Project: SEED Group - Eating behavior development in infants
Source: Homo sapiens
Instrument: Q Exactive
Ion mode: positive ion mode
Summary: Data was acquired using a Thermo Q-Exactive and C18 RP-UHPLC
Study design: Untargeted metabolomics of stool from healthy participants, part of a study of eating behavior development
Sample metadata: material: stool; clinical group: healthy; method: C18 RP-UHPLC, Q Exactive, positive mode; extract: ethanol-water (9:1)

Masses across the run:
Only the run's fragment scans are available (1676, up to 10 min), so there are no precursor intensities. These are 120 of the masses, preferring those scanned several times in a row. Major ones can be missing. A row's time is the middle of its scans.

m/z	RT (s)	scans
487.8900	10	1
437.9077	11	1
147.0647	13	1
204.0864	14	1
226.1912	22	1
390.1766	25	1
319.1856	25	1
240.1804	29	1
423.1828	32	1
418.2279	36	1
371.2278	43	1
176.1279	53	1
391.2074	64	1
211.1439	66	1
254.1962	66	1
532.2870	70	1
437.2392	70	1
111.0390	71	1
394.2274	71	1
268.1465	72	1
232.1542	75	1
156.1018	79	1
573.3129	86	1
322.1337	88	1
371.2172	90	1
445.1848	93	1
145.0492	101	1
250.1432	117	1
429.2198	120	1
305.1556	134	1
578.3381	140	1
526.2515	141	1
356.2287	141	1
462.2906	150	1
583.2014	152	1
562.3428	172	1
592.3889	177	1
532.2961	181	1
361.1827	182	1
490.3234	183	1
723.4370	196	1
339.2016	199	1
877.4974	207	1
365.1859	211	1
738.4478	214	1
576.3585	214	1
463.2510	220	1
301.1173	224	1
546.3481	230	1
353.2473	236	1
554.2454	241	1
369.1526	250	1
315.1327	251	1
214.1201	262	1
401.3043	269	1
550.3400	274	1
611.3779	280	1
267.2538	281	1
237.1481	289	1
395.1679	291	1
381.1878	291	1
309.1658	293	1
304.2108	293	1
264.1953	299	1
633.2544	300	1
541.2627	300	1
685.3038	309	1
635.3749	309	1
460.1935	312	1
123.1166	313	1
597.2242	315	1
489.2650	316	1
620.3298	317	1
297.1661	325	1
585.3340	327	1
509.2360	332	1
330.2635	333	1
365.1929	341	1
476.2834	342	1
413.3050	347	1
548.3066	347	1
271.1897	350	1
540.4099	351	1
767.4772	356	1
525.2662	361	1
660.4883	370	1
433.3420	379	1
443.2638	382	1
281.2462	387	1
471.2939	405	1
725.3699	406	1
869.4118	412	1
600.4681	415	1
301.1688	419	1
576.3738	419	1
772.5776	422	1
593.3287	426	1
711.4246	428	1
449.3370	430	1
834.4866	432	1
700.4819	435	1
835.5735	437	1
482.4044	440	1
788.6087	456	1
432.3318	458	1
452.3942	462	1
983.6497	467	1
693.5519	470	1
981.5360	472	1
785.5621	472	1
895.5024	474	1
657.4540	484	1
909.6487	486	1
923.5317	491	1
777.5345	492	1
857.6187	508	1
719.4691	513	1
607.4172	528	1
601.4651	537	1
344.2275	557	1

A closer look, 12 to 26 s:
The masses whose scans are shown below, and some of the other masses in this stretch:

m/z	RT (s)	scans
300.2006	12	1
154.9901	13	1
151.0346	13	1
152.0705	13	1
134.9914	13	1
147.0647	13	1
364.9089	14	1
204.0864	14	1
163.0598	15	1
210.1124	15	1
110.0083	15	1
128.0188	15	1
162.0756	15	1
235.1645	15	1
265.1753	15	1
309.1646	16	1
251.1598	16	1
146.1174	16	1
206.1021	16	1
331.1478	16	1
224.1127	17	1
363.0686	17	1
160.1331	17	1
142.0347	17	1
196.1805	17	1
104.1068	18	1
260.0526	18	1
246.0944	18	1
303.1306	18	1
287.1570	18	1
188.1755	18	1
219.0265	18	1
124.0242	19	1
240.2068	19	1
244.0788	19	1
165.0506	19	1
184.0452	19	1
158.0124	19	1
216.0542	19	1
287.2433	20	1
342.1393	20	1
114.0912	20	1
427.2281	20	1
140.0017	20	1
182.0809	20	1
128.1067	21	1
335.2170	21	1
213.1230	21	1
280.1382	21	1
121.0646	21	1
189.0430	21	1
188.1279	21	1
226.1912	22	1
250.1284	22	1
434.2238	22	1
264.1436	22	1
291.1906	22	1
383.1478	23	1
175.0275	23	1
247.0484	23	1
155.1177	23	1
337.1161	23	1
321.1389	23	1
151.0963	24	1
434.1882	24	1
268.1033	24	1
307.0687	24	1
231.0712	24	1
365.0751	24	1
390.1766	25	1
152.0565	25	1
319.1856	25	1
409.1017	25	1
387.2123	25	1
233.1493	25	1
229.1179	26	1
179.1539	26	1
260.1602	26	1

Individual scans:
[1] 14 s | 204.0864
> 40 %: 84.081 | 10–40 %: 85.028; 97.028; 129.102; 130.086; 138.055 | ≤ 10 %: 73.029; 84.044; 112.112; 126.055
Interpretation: [M+H-H2O]+ of C8H15NO6; a weak lead is N-acetylglucosamine, CC(=O)NC1C(O)OC(CO)C(O)C1O or something close to it.
Structure candidates, most likely first: N-acetylglucosamine, CC(=O)NC1C(O)OC(CO)C(O)C1O as [M+H-H2O]+, p=0.36; CC1=NC2C(O1)OC(CO)C(O)C2O as [M+H]+, p=0.07; N-Acetyl-D-Mannosamine, CC(=O)NC(C=O)C(O)C(O)C(O)CO as [M+H-H2O]+, p=0.05; other, p=0.52
Peak formulas, by exact mass: 73.029 C3H5O2+; 84.044 C4H6NO+; 84.081 C5H10N+; 85.028 C4H5O2+; 97.028 C5H5O2+; 126.055 C6H8NO2+ loss of C2H6O3; 130.086 C6H12NO2+ loss of C2H2O3; 138.055 C7H8NO2+

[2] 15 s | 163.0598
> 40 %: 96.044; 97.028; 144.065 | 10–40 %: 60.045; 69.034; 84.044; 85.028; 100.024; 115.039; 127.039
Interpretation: Composition C6H11O5+; not identified further.
Peak formulas, by exact mass: 69.034 C4H5O+ loss of C2H6O4; 85.028 C4H5O2+ loss of C2H6O3; 97.028 C5H5O2+; 115.039 C5H7O3+ loss of CH4O2; 127.039 C6H7O3+ loss of 2 H2O

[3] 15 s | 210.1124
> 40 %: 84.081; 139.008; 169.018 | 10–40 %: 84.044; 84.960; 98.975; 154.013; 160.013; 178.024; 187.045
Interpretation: Composition C11H16NO3+; not identified further. Much of the strong signal is not assigned to this ion.

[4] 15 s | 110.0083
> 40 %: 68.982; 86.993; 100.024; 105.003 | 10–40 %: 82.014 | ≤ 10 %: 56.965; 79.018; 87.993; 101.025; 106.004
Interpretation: Reads as magnesium adduct ion (MgC3H4NO2+).

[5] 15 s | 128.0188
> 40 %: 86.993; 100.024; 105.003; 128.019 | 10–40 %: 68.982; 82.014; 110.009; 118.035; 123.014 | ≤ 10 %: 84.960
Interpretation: Reads as magnesium adduct ion (MgC3H6NO3+).

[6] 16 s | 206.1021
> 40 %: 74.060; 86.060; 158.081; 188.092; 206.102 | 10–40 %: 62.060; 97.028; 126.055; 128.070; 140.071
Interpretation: Composition C8H16NO5+; not identified further.
Peak formulas, by exact mass: 62.060 C2H8NO+; 74.060 C3H8NO+; 86.060 C4H8NO+; 97.028 C5H5O2+; 126.055 C6H8NO2+; 128.070 C6H10NO2+ loss of C2H6O3; 140.071 C7H10NO2+; 158.081 C7H12NO3+ loss of CH4O2; 188.092 C8H14NO4+ loss of H2O; 206.102 C8H16NO5+ precursor

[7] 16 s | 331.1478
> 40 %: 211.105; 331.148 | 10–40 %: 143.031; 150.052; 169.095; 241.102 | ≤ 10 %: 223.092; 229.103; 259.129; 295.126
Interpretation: Ion C12H24N2NaO7+, likely [M+Na]+ of C12H24N2O7; structure open.
Structure candidates for C12H24N2O7 [M+Na]+, most likely first: NC(CCCCNC(C=O)C(O)C(O)C(O)CO)C(=O)O, p=0.16; NC(CCCCNC1OC(CO)C(O)C(O)C1O)C(=O)O, p=0.08; NCCCCC(NC(C=O)C(O)C(O)C(O)CO)C(=O)O (in silico), p=0.05; Glucoselysine, NC(CCCCNC1C(O)OC(CO)C(O)C1O)C(=O)O, p=0.03; other, p=0.68
Peak formulas, by exact mass: 143.031 C4H8NaO4+; 150.052 C6H9NNaO2+; 169.095 C6H14N2NaO2+; 211.105 C8H16N2NaO3+; 223.092 C7H15N2O6+; 229.103 C6H17N2O7+; 241.102 C7H17N2O7+ loss of C5H7Na; 259.129 C11H19N2O5+; 331.148 C12H24N2NaO7+ precursor

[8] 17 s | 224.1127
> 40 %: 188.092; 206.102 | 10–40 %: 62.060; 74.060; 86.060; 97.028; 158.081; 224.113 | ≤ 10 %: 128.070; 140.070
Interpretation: Level 3: related to the [M+H]+ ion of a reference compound, CC(NC(C=O)C(O)C(O)C(O)CO)C(O)O, with -CH2O (-30.0106 Da). Formula C8H17NO6, [M+H]+.
Peak formulas, by exact mass: 62.060 C2H8NO+; 74.060 C3H8NO+; 86.060 C4H8NO+; 97.028 C5H5O2+; 128.070 C6H10NO2+; 140.070 C7H10NO2+; 158.081 C7H12NO3+; 188.092 C8H14NO4+ loss of 2 H2O; 206.102 C8H16NO5+ loss of H2O; 224.113 C8H18NO6+ precursor

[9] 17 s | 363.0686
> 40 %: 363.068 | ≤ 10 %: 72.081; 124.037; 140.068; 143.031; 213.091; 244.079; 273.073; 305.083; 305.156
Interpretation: Ion formula probably C12H20KO10+. Another ion of the same compound would help confirm this.

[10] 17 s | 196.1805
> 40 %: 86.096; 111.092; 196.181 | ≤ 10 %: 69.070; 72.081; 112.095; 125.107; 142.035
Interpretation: Ion formula probably C11H22N3+.
Structure candidates for C11H21N3 [M+H]+, most likely first: di(piperidin-1-yl)methanimine, N=C(N1CCCCC1)N1CCCCC1, p=0.23; other, p=0.77
Peak formulas, by exact mass: 69.070 C5H9+; 86.096 C5H12N+; 111.092 C6H11N2+ loss of C5H11N; 125.107 C7H13N2+ loss of C4H9N; 196.181 C11H22N3+ precursor

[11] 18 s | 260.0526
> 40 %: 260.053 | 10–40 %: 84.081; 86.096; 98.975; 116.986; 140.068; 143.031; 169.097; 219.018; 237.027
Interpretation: Comes out with scan 1, and together they fit one molecule, C8H15NO6, as [M+H-H2O]+ there and [M+K]+ here. From this scan alone: Ion formula probably C11H11NNaO5+. Another ion of the same compound would help confirm this.

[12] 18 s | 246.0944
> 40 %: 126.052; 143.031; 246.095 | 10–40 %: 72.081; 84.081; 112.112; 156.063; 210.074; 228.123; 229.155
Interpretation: Comes out with scan 8, and together they fit one molecule, C8H17NO6, as [M+H]+ there and [M+Na]+ here. So this ion is probably C8H17NNaO6+.
Peak formulas, by exact mass: 72.081 C4H10N+; 84.081 C5H10N+; 126.052 C4H9NNaO2+; 143.031 C4H8NaO4+; 156.063 C5H11NNaO3+ loss of C3H6O3; 246.095 C8H17NNaO6+ precursor

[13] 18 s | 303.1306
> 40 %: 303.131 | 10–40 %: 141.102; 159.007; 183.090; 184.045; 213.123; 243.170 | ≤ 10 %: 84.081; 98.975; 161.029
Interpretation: Low-mass fragments fit 141.102 C7H13N2O+, 84.081 C5H10N+. No formula scored well. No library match.

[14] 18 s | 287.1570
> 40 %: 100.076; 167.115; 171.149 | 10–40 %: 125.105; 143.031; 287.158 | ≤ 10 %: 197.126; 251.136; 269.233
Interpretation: Mass differences fit C6H10O5 to 125.105. Low-mass fragments fit 171.149 C9H19N2O+, 100.076 C5H10NO+. No formula scored well. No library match.

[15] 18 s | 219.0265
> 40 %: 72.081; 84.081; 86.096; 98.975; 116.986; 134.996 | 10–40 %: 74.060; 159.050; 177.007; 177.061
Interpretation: Low-mass fragments fit 74.060 C3H8NO+. No formula scored well. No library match.

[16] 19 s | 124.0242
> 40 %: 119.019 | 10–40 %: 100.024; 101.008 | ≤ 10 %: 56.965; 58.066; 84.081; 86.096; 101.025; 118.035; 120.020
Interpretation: Reads as magnesium adduct ion (MgC4H6NO2+).

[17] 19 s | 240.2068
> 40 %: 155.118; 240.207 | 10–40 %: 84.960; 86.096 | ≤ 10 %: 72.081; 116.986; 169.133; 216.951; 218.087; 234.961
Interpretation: Composition C13H26N3O+; not identified further. Another ion of the same compound would help confirm this.
Peak formulas, by exact mass: 72.081 C4H10N+; 86.096 C5H12N+; 155.118 C8H15N2O+ loss of C5H11N; 169.133 C9H17N2O+ loss of C4H9N; 240.207 C13H26N3O+ precursor

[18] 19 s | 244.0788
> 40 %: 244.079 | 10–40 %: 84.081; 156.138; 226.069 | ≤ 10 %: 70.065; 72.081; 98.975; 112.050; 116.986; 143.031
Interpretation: Ion formula probably C8H15NNaO6+.
Peak formulas, by exact mass: 70.065 C4H8N+; 72.081 C4H10N+; 84.081 C5H10N+; 143.031 C4H8NaO4+; 226.069 C8H13NNaO5+ loss of H2O; 244.079 C8H15NNaO6+ precursor

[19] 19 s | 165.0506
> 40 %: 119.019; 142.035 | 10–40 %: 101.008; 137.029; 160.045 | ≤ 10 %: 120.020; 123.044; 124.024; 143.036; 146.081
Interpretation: Reads as magnesium adduct ion (MgC6H9N2O2+).

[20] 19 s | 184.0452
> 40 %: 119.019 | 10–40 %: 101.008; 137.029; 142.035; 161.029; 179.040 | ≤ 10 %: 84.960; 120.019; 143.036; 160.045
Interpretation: Reads as magnesium adduct ion (MgC6H10NO4+).

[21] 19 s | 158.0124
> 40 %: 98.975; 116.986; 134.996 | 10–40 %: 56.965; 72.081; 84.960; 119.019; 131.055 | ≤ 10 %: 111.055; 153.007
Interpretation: Reads as calcium adduct ion (CaC4H8NO3+).

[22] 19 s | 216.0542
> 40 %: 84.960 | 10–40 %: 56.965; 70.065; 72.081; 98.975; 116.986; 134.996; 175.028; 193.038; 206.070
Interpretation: Reads as calcium adduct ion (CaC7H14NO4+).

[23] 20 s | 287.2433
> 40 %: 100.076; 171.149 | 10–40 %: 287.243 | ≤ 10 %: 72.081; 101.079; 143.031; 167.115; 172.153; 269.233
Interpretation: Likely N1,N12-Diacetylspermine, CC(=O)NCCCNCCCCNCCCNC(C)=O (C14H30N4O2, [M+H]+).
Structure candidates for C14H30N4O2 [M+H]+, most likely first: N1,N12-Diacetylspermine, CC(=O)NCCCNCCCCNCCCNC(C)=O, p=0.73; other, p=0.27
Peak formulas, by exact mass: 100.076 C5H10NO+ (piece *CCCNC(C)=O); 171.149 C9H19N2O+ (piece *CCCCNCCCNC(C)=O); 269.233 C14H29N4O+ loss of H2O; 287.243 C14H31N4O2+ precursor

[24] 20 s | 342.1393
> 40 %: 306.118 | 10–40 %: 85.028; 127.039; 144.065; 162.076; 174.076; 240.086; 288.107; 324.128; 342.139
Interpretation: Ion C12H24NO10+, likely [M+H]+ of C12H23NO10; structure open.
Peak formulas, by exact mass: 85.028 C4H5O2+; 127.039 C6H7O3+; 144.065 C6H10NO3+; 162.076 C6H12NO4+; 174.076 C7H12NO4+; 240.086 C11H14NO5+; 288.107 C12H18NO7+ loss of 3 H2O; 306.118 C12H20NO8+ loss of 2 H2O; 324.128 C12H22NO9+ loss of H2O; 342.139 C12H24NO10+ precursor

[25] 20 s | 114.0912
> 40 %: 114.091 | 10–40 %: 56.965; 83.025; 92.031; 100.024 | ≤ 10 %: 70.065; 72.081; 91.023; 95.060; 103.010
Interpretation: Ion C6H12NO+, likely [M+H]+ of C6H11NO; structure open.

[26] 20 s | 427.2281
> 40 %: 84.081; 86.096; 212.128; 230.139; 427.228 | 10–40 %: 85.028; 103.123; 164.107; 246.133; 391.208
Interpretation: Ion C17H35N2O10+, likely [M+H]+ of C17H34N2O10; structure open.
Peak formulas, by exact mass: 84.081 C5H10N+; 85.028 C4H5O2+; 86.096 C5H12N+; 103.123 C5H15N2+; 164.107 C10H14NO+; 212.128 C11H18NO3+; 230.139 C11H20NO4+; 246.133 C11H20NO5+; 391.208 C17H31N2O8+ loss of 2 H2O; 427.228 C17H35N2O10+ precursor

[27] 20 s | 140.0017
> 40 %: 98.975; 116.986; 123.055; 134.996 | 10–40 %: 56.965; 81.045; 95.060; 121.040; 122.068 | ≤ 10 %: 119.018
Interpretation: Likely inorganic or metal-containing ion.

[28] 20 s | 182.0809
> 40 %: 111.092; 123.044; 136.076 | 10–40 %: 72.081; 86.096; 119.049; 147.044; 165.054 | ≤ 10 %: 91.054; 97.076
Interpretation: Likely Tyrosine, NC(Cc1ccc(O)cc1)C(=O)O (C9H11NO3, [M+H]+). Class: Carboxylic acids and derivatives.
Structure candidates for C9H11NO3 [M+H]+, most likely first: Tyrosine, NC(Cc1ccc(O)cc1)C(=O)O, p=0.90; other, p=0.10
Peak formulas, by exact mass: 91.054 C7H7+ benzyl/tropylium; 119.049 C8H7O+ loss of CH5NO2; 123.044 C7H7O2+ loss of C2H5NO; 136.076 C8H10NO+ tyrosine immonium; 147.044 C9H7O2+ loss of H2O + NH3; 165.054 C9H9O3+ loss of NH3

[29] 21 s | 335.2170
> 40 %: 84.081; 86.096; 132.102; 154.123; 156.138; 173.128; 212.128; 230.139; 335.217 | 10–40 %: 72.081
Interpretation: Ion formula probably C15H31N2O6+.
Peak formulas, by exact mass: 72.081 C4H10N+; 84.081 C5H10N+; 86.096 C5H12N+; 132.102 C6H14NO2+; 154.123 C9H16NO+; 156.138 C9H18NO+; 173.128 C8H17N2O2+; 230.139 C11H20NO4+; 335.217 C15H31N2O6+ precursor

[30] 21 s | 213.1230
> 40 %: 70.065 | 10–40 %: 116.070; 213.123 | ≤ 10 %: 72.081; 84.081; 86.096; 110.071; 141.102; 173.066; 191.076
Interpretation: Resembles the [M+H]+ spectrum of H-Pro-Val-OH (CC(C)C(NC(=O)C1CCCN1)C(=O)O, m/z 215.1390); the precursor differs by -H2. Likely C10H16N2O3, observed as [M+H]+. Reads as two fewer hydrogens (one more ring or double bond). The link is tentative.
Peak formulas, by exact mass: 70.065 C4H8N+; 72.081 C4H10N+; 84.081 C5H10N+; 86.096 C5H12N+; 116.070 C5H10NO2+ loss of C5H7NO; 141.102 C7H13N2O+ loss of C3H4O2; 213.123 C10H17N2O3+ precursor

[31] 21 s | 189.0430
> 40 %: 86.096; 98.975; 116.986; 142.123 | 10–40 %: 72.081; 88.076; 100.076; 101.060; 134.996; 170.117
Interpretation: Reads as calcium adduct ion (CaC6H13O4+).

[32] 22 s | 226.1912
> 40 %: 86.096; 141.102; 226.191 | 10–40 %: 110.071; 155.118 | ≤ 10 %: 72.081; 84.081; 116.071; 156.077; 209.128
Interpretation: Ion formula probably C12H24N3O+.
Peak formulas, by exact mass: 72.081 C4H10N+; 84.081 C5H10N+; 86.096 C5H12N+; 110.071 C5H8N3+; 141.102 C7H13N2O+ loss of C5H11N; 155.118 C8H15N2O+ loss of C4H9N; 226.191 C12H24N3O+ precursor

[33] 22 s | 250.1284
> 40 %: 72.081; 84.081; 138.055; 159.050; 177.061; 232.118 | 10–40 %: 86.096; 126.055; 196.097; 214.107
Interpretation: Ion formula probably C10H20NO6+.
Structure candidates for C10H19NO6 [M+H]+, most likely first: CCCC(=O)NC1C(O)OC(CO)C(O)C1O, p=0.19; CCOC1OC(CO)C(O)C(O)C1NC(C)=O, p=0.05; CC(C)C(=O)NC1C(O)OC(CO)C(O)C1O (in silico), p=0.05; CC(=O)CCNC1C(O)OC(CO)C(O)C1O, p=0.04; other, p=0.67
Peak formulas, by exact mass: 72.081 C4H10N+; 84.081 C5H10N+; 86.096 C5H12N+; 126.055 C6H8NO2+; 138.055 C7H8NO2+; 196.097 C10H14NO3+ loss of 3 H2O; 214.107 C10H16NO4+ loss of 2 H2O; 232.118 C10H18NO5+ loss of H2O

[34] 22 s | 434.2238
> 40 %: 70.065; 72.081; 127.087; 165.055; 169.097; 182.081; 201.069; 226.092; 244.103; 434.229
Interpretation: Low-mass fragments fit 169.097 C8H13N2O2+, 127.087 C6H11N2O+, 72.081 C4H10N+, 70.065 C4H8N+. Ranked ion formulas (unconfirmed): C17H32N5O8+ 0.21. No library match.

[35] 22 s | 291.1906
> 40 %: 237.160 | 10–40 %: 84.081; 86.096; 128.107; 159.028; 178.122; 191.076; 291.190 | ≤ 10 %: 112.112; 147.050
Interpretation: Ion C13H27N2O5+, likely [M+H]+ of C13H26N2O5; structure open. This scan alone may not settle the call.
Peak formulas, by exact mass: 84.081 C5H10N+; 86.096 C5H12N+; 112.112 C7H14N+; 128.107 C7H14NO+; 178.122 C11H16NO+; 237.160 C13H21N2O2+ loss of 3 H2O; 291.190 C13H27N2O5+ precursor

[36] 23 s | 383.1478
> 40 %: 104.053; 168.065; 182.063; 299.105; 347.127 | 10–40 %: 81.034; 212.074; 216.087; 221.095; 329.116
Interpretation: Ion C14H27N2O8S+, likely [M+H]+ of C14H26N2O8S; structure open.
Structure candidates for C14H26N2O8S [M+H]+, most likely first: CSCCC(NCC(=O)C(O)C(O)C(O)CO)C(=O)NC(C)C(=O)O (in silico), p=0.09; CSCCC(NC(=O)C(C)NCC(=O)C(O)C(O)C(O)CO)C(=O)O (in silico), p=0.03; other, p=0.88
Peak formulas, by exact mass: 81.034 C5H5O+; 104.053 C4H10NS+; 168.065 C8H10NO3+; 182.063 C9H12NOS+; 216.087 C9H14NO5+; 221.095 C8H17N2O3S+; 299.105 C13H19N2O4S+; 329.116 C14H21N2O5S+ loss of 3 H2O; 347.127 C14H23N2O6S+ loss of 2 H2O

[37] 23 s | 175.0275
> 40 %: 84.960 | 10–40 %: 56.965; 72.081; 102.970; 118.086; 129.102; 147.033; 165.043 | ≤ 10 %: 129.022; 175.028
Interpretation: Reads as calcium adduct ion (CaC5H11O4+).

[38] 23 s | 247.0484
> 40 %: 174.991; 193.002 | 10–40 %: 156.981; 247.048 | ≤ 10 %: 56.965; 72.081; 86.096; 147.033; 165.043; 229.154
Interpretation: Likely metal adduct ion.

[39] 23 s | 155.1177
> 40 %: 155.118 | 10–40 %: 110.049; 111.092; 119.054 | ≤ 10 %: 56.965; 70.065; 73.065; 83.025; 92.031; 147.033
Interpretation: Ion C8H15N2O+, likely [M+H]+ of C8H14N2O; structure open.

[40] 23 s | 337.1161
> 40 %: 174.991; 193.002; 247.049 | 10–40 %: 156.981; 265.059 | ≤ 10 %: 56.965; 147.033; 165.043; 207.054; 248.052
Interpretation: Ion formula probably C17H18N2NaO4+. Another ion of the same compound would help confirm this.
Peak formulas, by exact mass: 247.049 C13H8N2NaO2+ loss of C4H10O2; 265.059 C13H10N2NaO3+ loss of C4H8O

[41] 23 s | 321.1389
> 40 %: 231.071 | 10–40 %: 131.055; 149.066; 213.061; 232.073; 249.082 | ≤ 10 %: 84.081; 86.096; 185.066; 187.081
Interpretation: Low-mass fragments fit 86.096 C5H12N+, 84.081 C5H10N+. No formula scored well. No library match.

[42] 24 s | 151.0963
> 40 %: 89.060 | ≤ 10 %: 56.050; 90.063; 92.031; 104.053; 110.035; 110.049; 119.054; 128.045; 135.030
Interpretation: Ion C6H15O4+, likely [M+H]+ of C6H14O4; structure open. This scan alone may not settle the call.
Structure candidates for C6H14O4 [M+H]+, most likely first: Triethylene glycol, OCCOCCOCCO, p=0.28; other, p=0.72
Peak formulas, by exact mass: 89.060 C4H9O2+ loss of C2H6O2

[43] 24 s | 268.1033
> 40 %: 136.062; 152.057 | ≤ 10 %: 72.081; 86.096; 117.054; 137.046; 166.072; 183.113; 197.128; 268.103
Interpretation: Ion C10H14N5O4+, likely [M+H]+ of C10H13N5O4; structure open.
Structure candidates for C10H13N5O4 [M+H]+, most likely first: 2'-Deoxyguanosine, N=c1nc(O)c2ncn(C3CC(O)C(CO)O3)c2[nH]1, p=0.14; other, p=0.86
Peak formulas, by exact mass: 136.062 C5H6N5+; 137.046 C5H5N4O+; 152.057 C5H6N5O+; 166.072 C6H8N5O+; 268.103 C10H14N5O4+ precursor

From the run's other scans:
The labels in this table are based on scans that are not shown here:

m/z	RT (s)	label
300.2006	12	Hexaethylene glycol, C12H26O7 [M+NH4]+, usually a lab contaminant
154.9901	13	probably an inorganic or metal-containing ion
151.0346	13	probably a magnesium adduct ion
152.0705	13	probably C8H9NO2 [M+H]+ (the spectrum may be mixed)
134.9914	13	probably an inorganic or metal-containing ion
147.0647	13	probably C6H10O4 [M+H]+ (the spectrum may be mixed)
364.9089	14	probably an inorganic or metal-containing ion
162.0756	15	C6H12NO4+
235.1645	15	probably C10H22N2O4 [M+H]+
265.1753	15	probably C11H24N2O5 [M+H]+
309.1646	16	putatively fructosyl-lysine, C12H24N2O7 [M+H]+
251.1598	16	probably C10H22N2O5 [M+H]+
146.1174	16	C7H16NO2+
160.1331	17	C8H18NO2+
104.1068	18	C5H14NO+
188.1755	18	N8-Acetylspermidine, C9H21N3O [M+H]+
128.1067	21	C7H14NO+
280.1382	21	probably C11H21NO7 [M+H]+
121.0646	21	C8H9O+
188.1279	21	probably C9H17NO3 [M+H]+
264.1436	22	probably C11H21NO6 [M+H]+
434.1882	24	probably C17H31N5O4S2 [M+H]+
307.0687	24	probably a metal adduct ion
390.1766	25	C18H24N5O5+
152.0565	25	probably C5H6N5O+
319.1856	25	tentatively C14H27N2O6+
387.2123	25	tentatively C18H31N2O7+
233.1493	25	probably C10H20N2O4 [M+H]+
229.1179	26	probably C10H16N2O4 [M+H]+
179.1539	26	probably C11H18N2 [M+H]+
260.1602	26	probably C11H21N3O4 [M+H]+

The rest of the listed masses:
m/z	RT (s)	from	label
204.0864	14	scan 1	tentatively N-acetylglucosamine or an isomer, C8H15NO6 [M+H-H2O]+
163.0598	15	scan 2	C6H11O5+
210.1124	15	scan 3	probably C11H16NO3+ (the spectrum may be mixed)
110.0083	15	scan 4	probably a magnesium adduct ion
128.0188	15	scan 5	probably a magnesium adduct ion
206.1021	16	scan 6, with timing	probably [M+H-H2O]+ of the molecule that gives 224.1127 (C8H17NO6)
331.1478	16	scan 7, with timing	probably [M+Na]+ of the molecule that gives 309.1646 (putatively fructosyl-lysine)
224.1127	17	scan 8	probably C8H17NO6 [M+H]+
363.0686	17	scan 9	tentatively C12H20KO10+
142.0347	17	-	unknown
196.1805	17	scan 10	tentatively C11H22N3+
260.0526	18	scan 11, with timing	tentatively C11H11NNaO5+, though it may just be [M+K]+ of the molecule that gives 204.0864 (tentatively N-acetylglucosamine or an isomer)
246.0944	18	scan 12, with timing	probably [M+Na]+ of the molecule that gives 224.1127 (C8H17NO6)
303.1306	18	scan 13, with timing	probably [M+K]+ of the molecule that gives 265.1753 (C11H24N2O5)
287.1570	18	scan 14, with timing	probably [M+Na]+ of the molecule that gives 265.1753 (C11H24N2O5)
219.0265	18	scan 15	unknown
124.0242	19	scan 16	probably a magnesium adduct ion
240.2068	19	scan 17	probably C13H26N3O+
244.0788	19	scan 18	tentatively C8H15NNaO6+
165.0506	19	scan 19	probably a magnesium adduct ion
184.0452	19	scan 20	probably a magnesium adduct ion
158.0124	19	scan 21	probably a calcium adduct ion
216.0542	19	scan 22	probably a calcium adduct ion
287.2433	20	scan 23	likely N1,N12-Diacetylspermine, C14H30N4O2 [M+H]+
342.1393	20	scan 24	probably C12H23NO10 [M+H]+
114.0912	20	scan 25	probably C6H11NO [M+H]+
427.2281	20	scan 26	probably C17H34N2O10 [M+H]+
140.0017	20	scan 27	probably an inorganic or metal-containing ion
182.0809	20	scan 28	likely Tyrosine, C9H11NO3 [M+H]+
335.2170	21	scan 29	tentatively C15H31N2O6+
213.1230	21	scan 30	probably C10H16N2O3 [M+H]+
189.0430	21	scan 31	probably a calcium adduct ion
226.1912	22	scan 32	tentatively C12H24N3O+
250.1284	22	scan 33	tentatively C10H20NO6+
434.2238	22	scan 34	unknown
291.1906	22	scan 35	probably C13H26N2O5 [M+H]+
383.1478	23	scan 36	probably C14H26N2O8S [M+H]+
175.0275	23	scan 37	probably a calcium adduct ion
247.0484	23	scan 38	probably a metal adduct ion
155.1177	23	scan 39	probably C8H14N2O [M+H]+
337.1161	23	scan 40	tentatively C17H18N2NaO4+
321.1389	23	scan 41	unknown
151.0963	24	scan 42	probably C6H14O4 [M+H]+
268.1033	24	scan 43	probably C10H13N5O4 [M+H]+
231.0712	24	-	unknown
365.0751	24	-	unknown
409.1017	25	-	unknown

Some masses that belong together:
- At 15 s, 3 masses probably come from one molecule, C11H24N2O5: 265.1753 [M+H]+, 287.1570 [M+Na]+ and 303.1306 [M+K]+.
- At 16 s, 2 masses probably come from one molecule, putatively fructosyl-lysine (C12H24N2O7): 309.1646 [M+H]+ and 331.1478 [M+Na]+.
- At 17 s, 3 masses probably come from one molecule, C8H17NO6: 224.1127 [M+H]+, 246.0944 [M+Na]+ and 206.1021 [M+H-H2O]+.